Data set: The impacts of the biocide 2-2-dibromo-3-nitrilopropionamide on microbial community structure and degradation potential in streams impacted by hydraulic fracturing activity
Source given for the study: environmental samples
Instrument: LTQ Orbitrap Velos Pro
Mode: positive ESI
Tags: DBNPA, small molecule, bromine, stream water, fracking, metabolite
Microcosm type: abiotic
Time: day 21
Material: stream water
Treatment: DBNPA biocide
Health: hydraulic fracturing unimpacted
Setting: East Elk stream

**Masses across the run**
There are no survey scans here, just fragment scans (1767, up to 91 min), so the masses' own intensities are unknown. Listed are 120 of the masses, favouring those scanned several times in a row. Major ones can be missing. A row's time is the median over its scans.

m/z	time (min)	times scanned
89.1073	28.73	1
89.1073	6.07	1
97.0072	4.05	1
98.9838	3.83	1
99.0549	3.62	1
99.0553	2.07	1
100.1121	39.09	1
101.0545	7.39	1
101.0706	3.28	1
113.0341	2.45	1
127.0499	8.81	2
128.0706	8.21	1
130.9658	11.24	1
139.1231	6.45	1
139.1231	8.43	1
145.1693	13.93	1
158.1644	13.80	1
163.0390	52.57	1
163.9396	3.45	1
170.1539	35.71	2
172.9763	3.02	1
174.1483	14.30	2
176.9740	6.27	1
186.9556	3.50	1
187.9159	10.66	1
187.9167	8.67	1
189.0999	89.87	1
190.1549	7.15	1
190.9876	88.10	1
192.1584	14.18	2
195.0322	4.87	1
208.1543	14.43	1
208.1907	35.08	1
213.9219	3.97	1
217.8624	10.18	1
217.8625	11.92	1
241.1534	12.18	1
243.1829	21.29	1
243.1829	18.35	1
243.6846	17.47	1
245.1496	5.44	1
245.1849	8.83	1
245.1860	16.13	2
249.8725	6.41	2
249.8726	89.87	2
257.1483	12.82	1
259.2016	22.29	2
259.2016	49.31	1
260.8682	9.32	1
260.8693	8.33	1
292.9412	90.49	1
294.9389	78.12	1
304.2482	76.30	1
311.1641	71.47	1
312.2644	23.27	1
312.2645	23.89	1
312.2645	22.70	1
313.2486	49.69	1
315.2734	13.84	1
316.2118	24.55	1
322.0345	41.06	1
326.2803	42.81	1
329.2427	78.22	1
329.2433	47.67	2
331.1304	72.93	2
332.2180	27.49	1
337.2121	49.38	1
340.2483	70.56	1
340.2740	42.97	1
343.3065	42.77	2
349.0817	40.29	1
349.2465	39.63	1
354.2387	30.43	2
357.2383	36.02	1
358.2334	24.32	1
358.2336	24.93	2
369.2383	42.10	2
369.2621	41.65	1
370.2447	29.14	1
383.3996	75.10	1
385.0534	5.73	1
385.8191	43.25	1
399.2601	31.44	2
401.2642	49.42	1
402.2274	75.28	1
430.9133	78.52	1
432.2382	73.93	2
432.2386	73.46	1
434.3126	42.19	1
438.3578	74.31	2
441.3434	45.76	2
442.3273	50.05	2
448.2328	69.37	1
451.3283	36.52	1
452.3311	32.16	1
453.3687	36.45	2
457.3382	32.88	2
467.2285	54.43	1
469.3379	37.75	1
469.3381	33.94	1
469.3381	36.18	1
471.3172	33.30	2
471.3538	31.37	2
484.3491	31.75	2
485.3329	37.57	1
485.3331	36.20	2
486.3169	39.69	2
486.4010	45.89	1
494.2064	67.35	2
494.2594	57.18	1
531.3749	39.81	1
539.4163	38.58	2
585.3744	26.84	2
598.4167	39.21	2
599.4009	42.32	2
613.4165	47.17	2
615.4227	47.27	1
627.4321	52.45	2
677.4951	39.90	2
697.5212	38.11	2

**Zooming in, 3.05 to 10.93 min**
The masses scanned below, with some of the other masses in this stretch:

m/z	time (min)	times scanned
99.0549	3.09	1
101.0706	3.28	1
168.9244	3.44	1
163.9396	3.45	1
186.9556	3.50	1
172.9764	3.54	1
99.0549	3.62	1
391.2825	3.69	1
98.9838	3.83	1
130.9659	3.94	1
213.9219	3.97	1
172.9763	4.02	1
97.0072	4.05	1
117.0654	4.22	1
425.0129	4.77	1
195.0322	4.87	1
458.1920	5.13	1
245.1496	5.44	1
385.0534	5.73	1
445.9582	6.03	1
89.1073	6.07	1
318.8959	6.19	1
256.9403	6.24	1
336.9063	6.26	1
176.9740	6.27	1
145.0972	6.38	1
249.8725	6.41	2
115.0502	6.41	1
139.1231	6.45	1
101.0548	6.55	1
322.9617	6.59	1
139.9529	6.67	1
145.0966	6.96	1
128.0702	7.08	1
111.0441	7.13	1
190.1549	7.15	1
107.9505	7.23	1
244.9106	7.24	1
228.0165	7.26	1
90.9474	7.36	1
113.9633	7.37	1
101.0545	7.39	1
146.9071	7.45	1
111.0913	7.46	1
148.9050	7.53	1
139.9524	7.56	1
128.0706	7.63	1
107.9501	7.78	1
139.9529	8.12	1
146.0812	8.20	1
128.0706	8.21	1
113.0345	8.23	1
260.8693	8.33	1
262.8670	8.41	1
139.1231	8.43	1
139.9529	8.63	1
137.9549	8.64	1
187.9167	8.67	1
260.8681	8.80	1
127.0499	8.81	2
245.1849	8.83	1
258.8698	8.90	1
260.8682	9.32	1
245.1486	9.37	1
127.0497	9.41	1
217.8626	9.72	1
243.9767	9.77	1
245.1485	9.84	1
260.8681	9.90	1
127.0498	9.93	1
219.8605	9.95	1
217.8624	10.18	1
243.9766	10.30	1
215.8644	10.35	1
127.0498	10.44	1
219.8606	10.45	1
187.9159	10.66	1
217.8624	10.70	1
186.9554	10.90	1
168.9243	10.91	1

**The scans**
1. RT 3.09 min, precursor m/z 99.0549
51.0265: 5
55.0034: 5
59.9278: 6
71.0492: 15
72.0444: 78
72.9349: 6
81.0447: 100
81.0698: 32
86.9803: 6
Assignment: Ion C4H7N2O+, likely [M+H]+ of C4H6N2O; structure open.
Assigned peaks: 72.0444 C3H6NO+ (loss of HCN) | 81.0447 C4H5N2+ (loss of H2O)
Structure candidates for C4H6N2O [M+H]+, most likely first: 1H-imidazol-5-ylmethanol, OCc1cnc[nH]1 0.20 | 4,5-dihydropyrimidin-5-ol, OC1C=NC=NC1 0.09 | N-(cyanomethyl)acetamide, CC(=O)NCC#N 0.03 | not listed 0.68

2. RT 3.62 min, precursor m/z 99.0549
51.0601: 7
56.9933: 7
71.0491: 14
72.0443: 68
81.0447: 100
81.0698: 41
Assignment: Ion C4H7N2O+, likely [M+H]+ of C4H6N2O; structure open.
Assigned peaks: 72.0443 C3H6NO+ (loss of HCN) | 81.0447 C4H5N2+ (loss of H2O)
Structure candidates for C4H6N2O [M+H]+, most likely first: 1H-imidazol-5-ylmethanol, OCc1cnc[nH]1 0.20 | 4,5-dihydropyrimidin-5-ol, OC1C=NC=NC1 0.09 | N-(cyanomethyl)acetamide, CC(=O)NCC#N 0.03 | not listed 0.68

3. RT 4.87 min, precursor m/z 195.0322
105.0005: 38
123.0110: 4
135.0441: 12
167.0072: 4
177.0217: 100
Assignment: Ion formula probably C6H11O5S+.
Assigned peaks: 105.0005 C3H5O2S+ (loss of C3H6O3) | 177.0217 C6H9O4S+ (loss of H2O)
Structure candidates for C6H10O5S [M+H]+, most likely first: 3-(2-carboxyethylsulfinyl)propanoic acid, O=C(O)CCS(=O)CCC(=O)O 0.30 | not listed 0.70

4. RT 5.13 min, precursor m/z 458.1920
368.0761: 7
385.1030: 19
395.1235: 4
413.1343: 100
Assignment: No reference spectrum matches. Ranked ion formulas (unconfirmed): C23H28N3O7+ 0.22; C21H33NO8P+ 0.20. Mass differences fit C2H7N to 413.1343.

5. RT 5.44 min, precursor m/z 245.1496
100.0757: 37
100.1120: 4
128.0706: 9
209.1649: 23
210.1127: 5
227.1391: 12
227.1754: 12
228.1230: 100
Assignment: Ion formula C11H21N2O4+; adduct and structure open.
Assigned peaks: 100.0757 C5H10NO+ | 128.0706 C6H10NO2+ | 210.1127 C11H16NO3+ (loss of H2O + NH3) | 227.1391 C11H19N2O3+ (loss of H2O) | 228.1230 C11H18NO4+ (loss of NH3)

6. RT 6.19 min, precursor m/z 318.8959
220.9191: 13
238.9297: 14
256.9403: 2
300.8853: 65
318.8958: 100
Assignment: Likely inorganic or metal-containing ion.

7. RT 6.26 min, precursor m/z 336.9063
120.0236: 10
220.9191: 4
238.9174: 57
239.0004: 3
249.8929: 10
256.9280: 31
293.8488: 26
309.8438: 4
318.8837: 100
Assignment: Likely inorganic or metal-containing ion.

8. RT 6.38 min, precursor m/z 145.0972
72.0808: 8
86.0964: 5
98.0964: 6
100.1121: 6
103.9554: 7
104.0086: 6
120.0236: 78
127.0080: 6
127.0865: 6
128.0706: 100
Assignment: Ion C6H13N2O2+, likely [M+H]+ of C6H12N2O2; structure open.
Assigned peaks: 72.0808 C4H10N+ (loss of C2H3NO2) | 86.0964 C5H12N+ (loss of CHNO2) | 127.0865 C6H11N2O+ (loss of H2O) | 128.0706 C6H10NO2+ (loss of NH3)
Structure candidates for C6H12N2O2 [M+H]+, most likely first: Adipamide, NC(=O)CCCCC(N)=O 0.38 | not listed 0.62

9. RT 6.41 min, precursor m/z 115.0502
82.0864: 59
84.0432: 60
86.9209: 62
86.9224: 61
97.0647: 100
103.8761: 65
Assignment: Ion C4H7N2O2+, likely [M+H]+ of C4H6N2O2; structure open.

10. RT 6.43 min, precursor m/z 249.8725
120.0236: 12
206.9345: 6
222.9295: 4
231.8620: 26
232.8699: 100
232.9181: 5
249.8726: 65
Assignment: Likely inorganic or metal-containing ion.

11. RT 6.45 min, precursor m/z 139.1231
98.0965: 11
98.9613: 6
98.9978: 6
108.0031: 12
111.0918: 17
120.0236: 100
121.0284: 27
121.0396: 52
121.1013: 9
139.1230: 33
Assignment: Ion formula probably C8H15N2+. Some main peaks are unassigned, so the spectrum may be mixed.

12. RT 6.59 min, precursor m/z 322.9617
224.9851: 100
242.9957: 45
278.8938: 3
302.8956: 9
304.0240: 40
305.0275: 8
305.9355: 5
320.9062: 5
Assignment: Likely inorganic or metal-containing ion.

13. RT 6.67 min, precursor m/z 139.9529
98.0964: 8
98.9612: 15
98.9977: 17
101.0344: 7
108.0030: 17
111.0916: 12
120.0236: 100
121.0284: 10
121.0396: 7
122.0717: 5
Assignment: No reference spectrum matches. No confident formula.

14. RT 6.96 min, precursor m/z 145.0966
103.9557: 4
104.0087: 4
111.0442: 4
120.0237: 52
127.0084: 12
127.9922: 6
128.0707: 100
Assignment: Ion C6H13N2O2+, likely [M+H]+ of C6H12N2O2; structure open.
Assigned peaks: 128.0707 C6H10NO2+ (loss of NH3)
Structure candidates for C6H12N2O2 [M+H]+, most likely first: Adipamide, NC(=O)CCCCC(N)=O 0.38 | not listed 0.62

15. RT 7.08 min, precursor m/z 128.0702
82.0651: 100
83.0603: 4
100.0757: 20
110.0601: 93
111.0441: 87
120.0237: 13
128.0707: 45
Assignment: Ion formula C6H10NO2+; adduct and structure open.
Assigned peaks: 82.0651 C5H8N+ (loss of CH2O2) | 100.0757 C5H10NO+ (loss of CO) | 110.0601 C6H8NO+ (loss of H2O) | 111.0441 C6H7O2+ (loss of NH3) | 128.0707 C6H10NO2+ precursor

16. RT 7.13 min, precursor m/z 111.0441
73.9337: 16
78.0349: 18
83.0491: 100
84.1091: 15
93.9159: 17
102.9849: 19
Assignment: Ion C6H7O2+, likely [M+H]+ of C6H6O2; structure open.
Assigned peaks: 83.0491 C5H7O+ (loss of CO)
Structure candidates for C6H6O2 [M+H]+, most likely first: 5-Methylfurfural, Cc1ccc(C=O)o1 0.15 | not listed 0.85

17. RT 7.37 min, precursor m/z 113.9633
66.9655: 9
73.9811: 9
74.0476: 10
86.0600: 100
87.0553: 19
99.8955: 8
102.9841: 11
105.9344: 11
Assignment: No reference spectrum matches. No confident formula.

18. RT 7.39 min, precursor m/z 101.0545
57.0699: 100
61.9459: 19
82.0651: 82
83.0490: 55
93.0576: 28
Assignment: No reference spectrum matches. No confident formula.

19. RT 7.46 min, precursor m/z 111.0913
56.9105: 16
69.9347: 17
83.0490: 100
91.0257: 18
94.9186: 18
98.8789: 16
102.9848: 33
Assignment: Ion formula probably C6H11N2+. Some main peaks are unassigned, so the spectrum may be mixed.

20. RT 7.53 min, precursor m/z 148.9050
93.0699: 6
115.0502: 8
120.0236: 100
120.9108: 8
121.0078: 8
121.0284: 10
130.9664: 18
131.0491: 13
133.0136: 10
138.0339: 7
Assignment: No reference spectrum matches. No confident formula.

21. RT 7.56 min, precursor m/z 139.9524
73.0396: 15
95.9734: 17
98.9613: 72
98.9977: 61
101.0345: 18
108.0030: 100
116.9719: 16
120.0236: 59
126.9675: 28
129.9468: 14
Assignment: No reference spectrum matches. No confident formula.

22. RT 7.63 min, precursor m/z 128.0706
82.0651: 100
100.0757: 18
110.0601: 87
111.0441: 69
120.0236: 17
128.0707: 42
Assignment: Ion formula C6H10NO2+; adduct and structure open.
Assigned peaks: 82.0651 C5H8N+ (loss of CH2O2) | 100.0757 C5H10NO+ (loss of CO) | 110.0601 C6H8NO+ (loss of H2O) | 111.0441 C6H7O2+ (loss of NH3) | 128.0707 C6H10NO2+ precursor

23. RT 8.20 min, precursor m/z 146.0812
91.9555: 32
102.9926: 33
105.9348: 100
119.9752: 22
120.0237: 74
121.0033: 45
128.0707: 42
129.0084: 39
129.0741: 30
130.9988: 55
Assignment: Ion C6H12NO3+, likely [M+H]+ of C6H11NO3; structure open. Some main peaks are unassigned, so the spectrum may be mixed.

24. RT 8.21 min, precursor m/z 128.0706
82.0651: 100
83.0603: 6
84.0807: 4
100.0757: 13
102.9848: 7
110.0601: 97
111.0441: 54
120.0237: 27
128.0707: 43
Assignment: Ion formula C6H10NO2+; adduct and structure open.
Assigned peaks: 82.0651 C5H8N+ (loss of CH2O2) | 100.0757 C5H10NO+ (loss of CO) | 110.0601 C6H8NO+ (loss of H2O) | 111.0441 C6H7O2+ (loss of NH3) | 128.0707 C6H10NO2+ precursor

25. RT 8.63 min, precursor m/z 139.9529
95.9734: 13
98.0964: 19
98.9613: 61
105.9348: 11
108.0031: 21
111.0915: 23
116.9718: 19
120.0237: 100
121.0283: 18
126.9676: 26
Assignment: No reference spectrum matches. No confident formula.

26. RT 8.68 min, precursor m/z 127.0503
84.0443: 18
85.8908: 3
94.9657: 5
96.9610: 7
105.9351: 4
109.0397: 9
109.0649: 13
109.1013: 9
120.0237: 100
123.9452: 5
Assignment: Ion C5H7N2O2+, likely [M+H]+ of C5H6N2O2; structure open. Some main peaks are unassigned, so the spectrum may be mixed.

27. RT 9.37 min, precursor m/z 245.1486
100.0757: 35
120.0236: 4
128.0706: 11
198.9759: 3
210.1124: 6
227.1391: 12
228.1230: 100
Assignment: Ion formula C11H21N2O4+; adduct and structure open.
Assigned peaks: 100.0757 C5H10NO+ | 128.0706 C6H10NO2+ | 210.1124 C11H16NO3+ (loss of H2O + NH3) | 227.1391 C11H19N2O3+ (loss of H2O) | 228.1230 C11H18NO4+ (loss of NH3)

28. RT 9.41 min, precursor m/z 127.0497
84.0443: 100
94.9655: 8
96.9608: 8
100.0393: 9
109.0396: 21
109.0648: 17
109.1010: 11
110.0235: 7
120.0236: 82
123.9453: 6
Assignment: Ion C5H7N2O2+, likely [M+H]+ of C5H6N2O2; structure open.
Assigned peaks: 84.0443 C4H6NO+ (loss of HNCO) | 100.0393 C4H6NO2+ (loss of HCN) | 109.0396 C5H5N2O+ (loss of H2O) | 110.0235 C5H4NO2+ (loss of NH3)
Structure candidates for C5H6N2O2 [M+H]+, most likely first: Thymine, Cc1cnc(O)nc1O 0.21 | 6-methyl-1H-pyrimidine-2,4-dione, Cc1cc(=O)[nH]c(=O)[nH]1 0.09 | not listed 0.70

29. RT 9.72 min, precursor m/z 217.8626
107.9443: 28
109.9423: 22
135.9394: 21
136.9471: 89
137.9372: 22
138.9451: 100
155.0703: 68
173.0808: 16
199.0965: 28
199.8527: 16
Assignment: Likely inorganic or metal-containing ion.

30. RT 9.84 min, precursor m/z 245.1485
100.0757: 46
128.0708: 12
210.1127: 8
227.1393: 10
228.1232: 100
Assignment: Ion formula C11H21N2O4+; adduct and structure open.
Assigned peaks: 100.0757 C5H10NO+ | 128.0708 C6H10NO2+ | 210.1127 C11H16NO3+ (loss of H2O + NH3) | 227.1393 C11H19N2O3+ (loss of H2O) | 228.1232 C11H18NO4+ (loss of NH3)

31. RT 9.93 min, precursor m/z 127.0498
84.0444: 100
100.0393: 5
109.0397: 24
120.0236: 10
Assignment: Ion C5H7N2O2+, likely [M+H]+ of C5H6N2O2; structure open.
Assigned peaks: 84.0444 C4H6NO+ (loss of HNCO) | 100.0393 C4H6NO2+ (loss of HCN) | 109.0397 C5H5N2O+ (loss of H2O)
Structure candidates for C5H6N2O2 [M+H]+, most likely first: Thymine, Cc1cnc(O)nc1O 0.10 | 6-methyl-1H-pyrimidine-2,4-dione, Cc1cc(=O)[nH]c(=O)[nH]1 0.06 | 8-oxa-2,4-diazabicyclo[5.1.0]oct-5-en-3-one, O=C1NC=CC2OC2N1 0.04 | not listed 0.80

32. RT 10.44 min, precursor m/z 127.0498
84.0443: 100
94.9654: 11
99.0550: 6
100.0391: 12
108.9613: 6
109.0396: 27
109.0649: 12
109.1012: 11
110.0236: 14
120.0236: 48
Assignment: Ion C5H7N2O2+, likely [M+H]+ of C5H6N2O2; structure open.
Assigned peaks: 84.0443 C4H6NO+ (loss of HNCO) | 99.0550 C4H7N2O+ (loss of CO) | 100.0391 C4H6NO2+ (loss of HCN) | 109.0396 C5H5N2O+ (loss of H2O) | 110.0236 C5H4NO2+ (loss of NH3)
Structure candidates for C5H6N2O2 [M+H]+, most likely first: Thymine, Cc1cnc(O)nc1O 0.21 | 6-methyl-1H-pyrimidine-2,4-dione, Cc1cc(=O)[nH]c(=O)[nH]1 0.09 | not listed 0.70

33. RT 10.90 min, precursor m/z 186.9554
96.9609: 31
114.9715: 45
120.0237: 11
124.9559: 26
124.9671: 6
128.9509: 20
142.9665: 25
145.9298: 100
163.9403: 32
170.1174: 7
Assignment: Likely inorganic or metal-containing ion.

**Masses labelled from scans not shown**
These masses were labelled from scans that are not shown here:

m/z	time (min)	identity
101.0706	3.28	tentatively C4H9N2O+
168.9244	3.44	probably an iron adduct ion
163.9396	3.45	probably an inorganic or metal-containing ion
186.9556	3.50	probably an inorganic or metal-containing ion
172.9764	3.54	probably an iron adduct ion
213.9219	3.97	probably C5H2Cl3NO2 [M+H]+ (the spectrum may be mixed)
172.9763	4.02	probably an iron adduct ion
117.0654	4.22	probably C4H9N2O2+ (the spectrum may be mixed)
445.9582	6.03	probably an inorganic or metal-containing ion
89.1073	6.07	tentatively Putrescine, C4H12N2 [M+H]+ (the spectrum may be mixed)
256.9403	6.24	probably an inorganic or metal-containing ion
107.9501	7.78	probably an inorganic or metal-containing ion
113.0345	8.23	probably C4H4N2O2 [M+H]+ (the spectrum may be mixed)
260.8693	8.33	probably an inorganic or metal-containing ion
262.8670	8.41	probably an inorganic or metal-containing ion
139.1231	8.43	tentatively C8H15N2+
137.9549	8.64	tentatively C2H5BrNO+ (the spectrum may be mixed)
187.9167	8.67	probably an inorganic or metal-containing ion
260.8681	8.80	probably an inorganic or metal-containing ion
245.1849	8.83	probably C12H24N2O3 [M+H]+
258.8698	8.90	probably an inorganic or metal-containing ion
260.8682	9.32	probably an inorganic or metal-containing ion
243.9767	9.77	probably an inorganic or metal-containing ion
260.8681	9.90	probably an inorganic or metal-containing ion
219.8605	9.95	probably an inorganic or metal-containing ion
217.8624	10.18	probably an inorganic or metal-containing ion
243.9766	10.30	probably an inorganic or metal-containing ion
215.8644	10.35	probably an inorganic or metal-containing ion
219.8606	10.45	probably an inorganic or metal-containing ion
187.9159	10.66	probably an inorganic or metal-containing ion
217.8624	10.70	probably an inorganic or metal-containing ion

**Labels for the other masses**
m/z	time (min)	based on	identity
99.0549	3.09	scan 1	probably C4H6N2O [M+H]+
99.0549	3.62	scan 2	probably C4H6N2O [M+H]+
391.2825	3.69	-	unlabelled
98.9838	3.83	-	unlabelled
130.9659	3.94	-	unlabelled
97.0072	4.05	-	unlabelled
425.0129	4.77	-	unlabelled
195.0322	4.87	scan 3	tentatively C6H11O5S+
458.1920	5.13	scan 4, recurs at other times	unlabelled (perhaps background, or a peak's tail)
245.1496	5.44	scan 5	C11H21N2O4+
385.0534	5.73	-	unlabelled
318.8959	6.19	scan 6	probably an inorganic or metal-containing ion
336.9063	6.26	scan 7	probably an inorganic or metal-containing ion
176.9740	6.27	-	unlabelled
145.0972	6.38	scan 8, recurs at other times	probably C6H12N2O2 [M+H]+ (perhaps background, or a peak's tail)
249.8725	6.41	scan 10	probably an inorganic or metal-containing ion
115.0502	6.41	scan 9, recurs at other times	probably C4H6N2O2 [M+H]+ (perhaps background, or a peak's tail)
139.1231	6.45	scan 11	tentatively C8H15N2+ (the spectrum may be mixed)
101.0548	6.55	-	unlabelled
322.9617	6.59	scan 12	probably an inorganic or metal-containing ion
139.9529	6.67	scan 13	unlabelled
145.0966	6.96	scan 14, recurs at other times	probably C6H12N2O2 [M+H]+ (perhaps background, or a peak's tail)
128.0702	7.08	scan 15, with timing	probably [M+NH4]+ of the molecule that gives 111.0441 (C6H6O2)
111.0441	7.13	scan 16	probably C6H6O2 [M+H]+
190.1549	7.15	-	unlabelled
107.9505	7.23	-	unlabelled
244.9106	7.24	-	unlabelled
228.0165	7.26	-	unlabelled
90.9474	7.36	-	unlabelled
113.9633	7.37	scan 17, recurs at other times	unlabelled (perhaps background, or a peak's tail)
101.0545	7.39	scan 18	unlabelled
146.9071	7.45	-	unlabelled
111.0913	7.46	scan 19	tentatively C6H11N2+ (the spectrum may be mixed)
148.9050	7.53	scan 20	unlabelled
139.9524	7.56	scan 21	unlabelled
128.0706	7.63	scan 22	C6H10NO2+
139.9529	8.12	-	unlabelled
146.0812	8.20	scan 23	probably C6H11NO3 [M+H]+ (the spectrum may be mixed)
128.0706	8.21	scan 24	C6H10NO2+
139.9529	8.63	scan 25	unlabelled
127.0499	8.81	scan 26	probably C5H6N2O2 [M+H]+ (the spectrum may be mixed)
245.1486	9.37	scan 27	C11H21N2O4+
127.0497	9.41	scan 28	probably C5H6N2O2 [M+H]+
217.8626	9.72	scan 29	probably an inorganic or metal-containing ion
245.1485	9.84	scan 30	C11H21N2O4+
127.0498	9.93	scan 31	probably C5H6N2O2 [M+H]+
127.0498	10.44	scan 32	probably C5H6N2O2 [M+H]+
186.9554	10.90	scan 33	probably an inorganic or metal-containing ion
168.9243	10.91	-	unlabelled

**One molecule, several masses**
- At 7.13 min, 2 masses probably come from one molecule, C6H6O2: 111.0441 [M+H]+ and 128.0702 [M+NH4]+.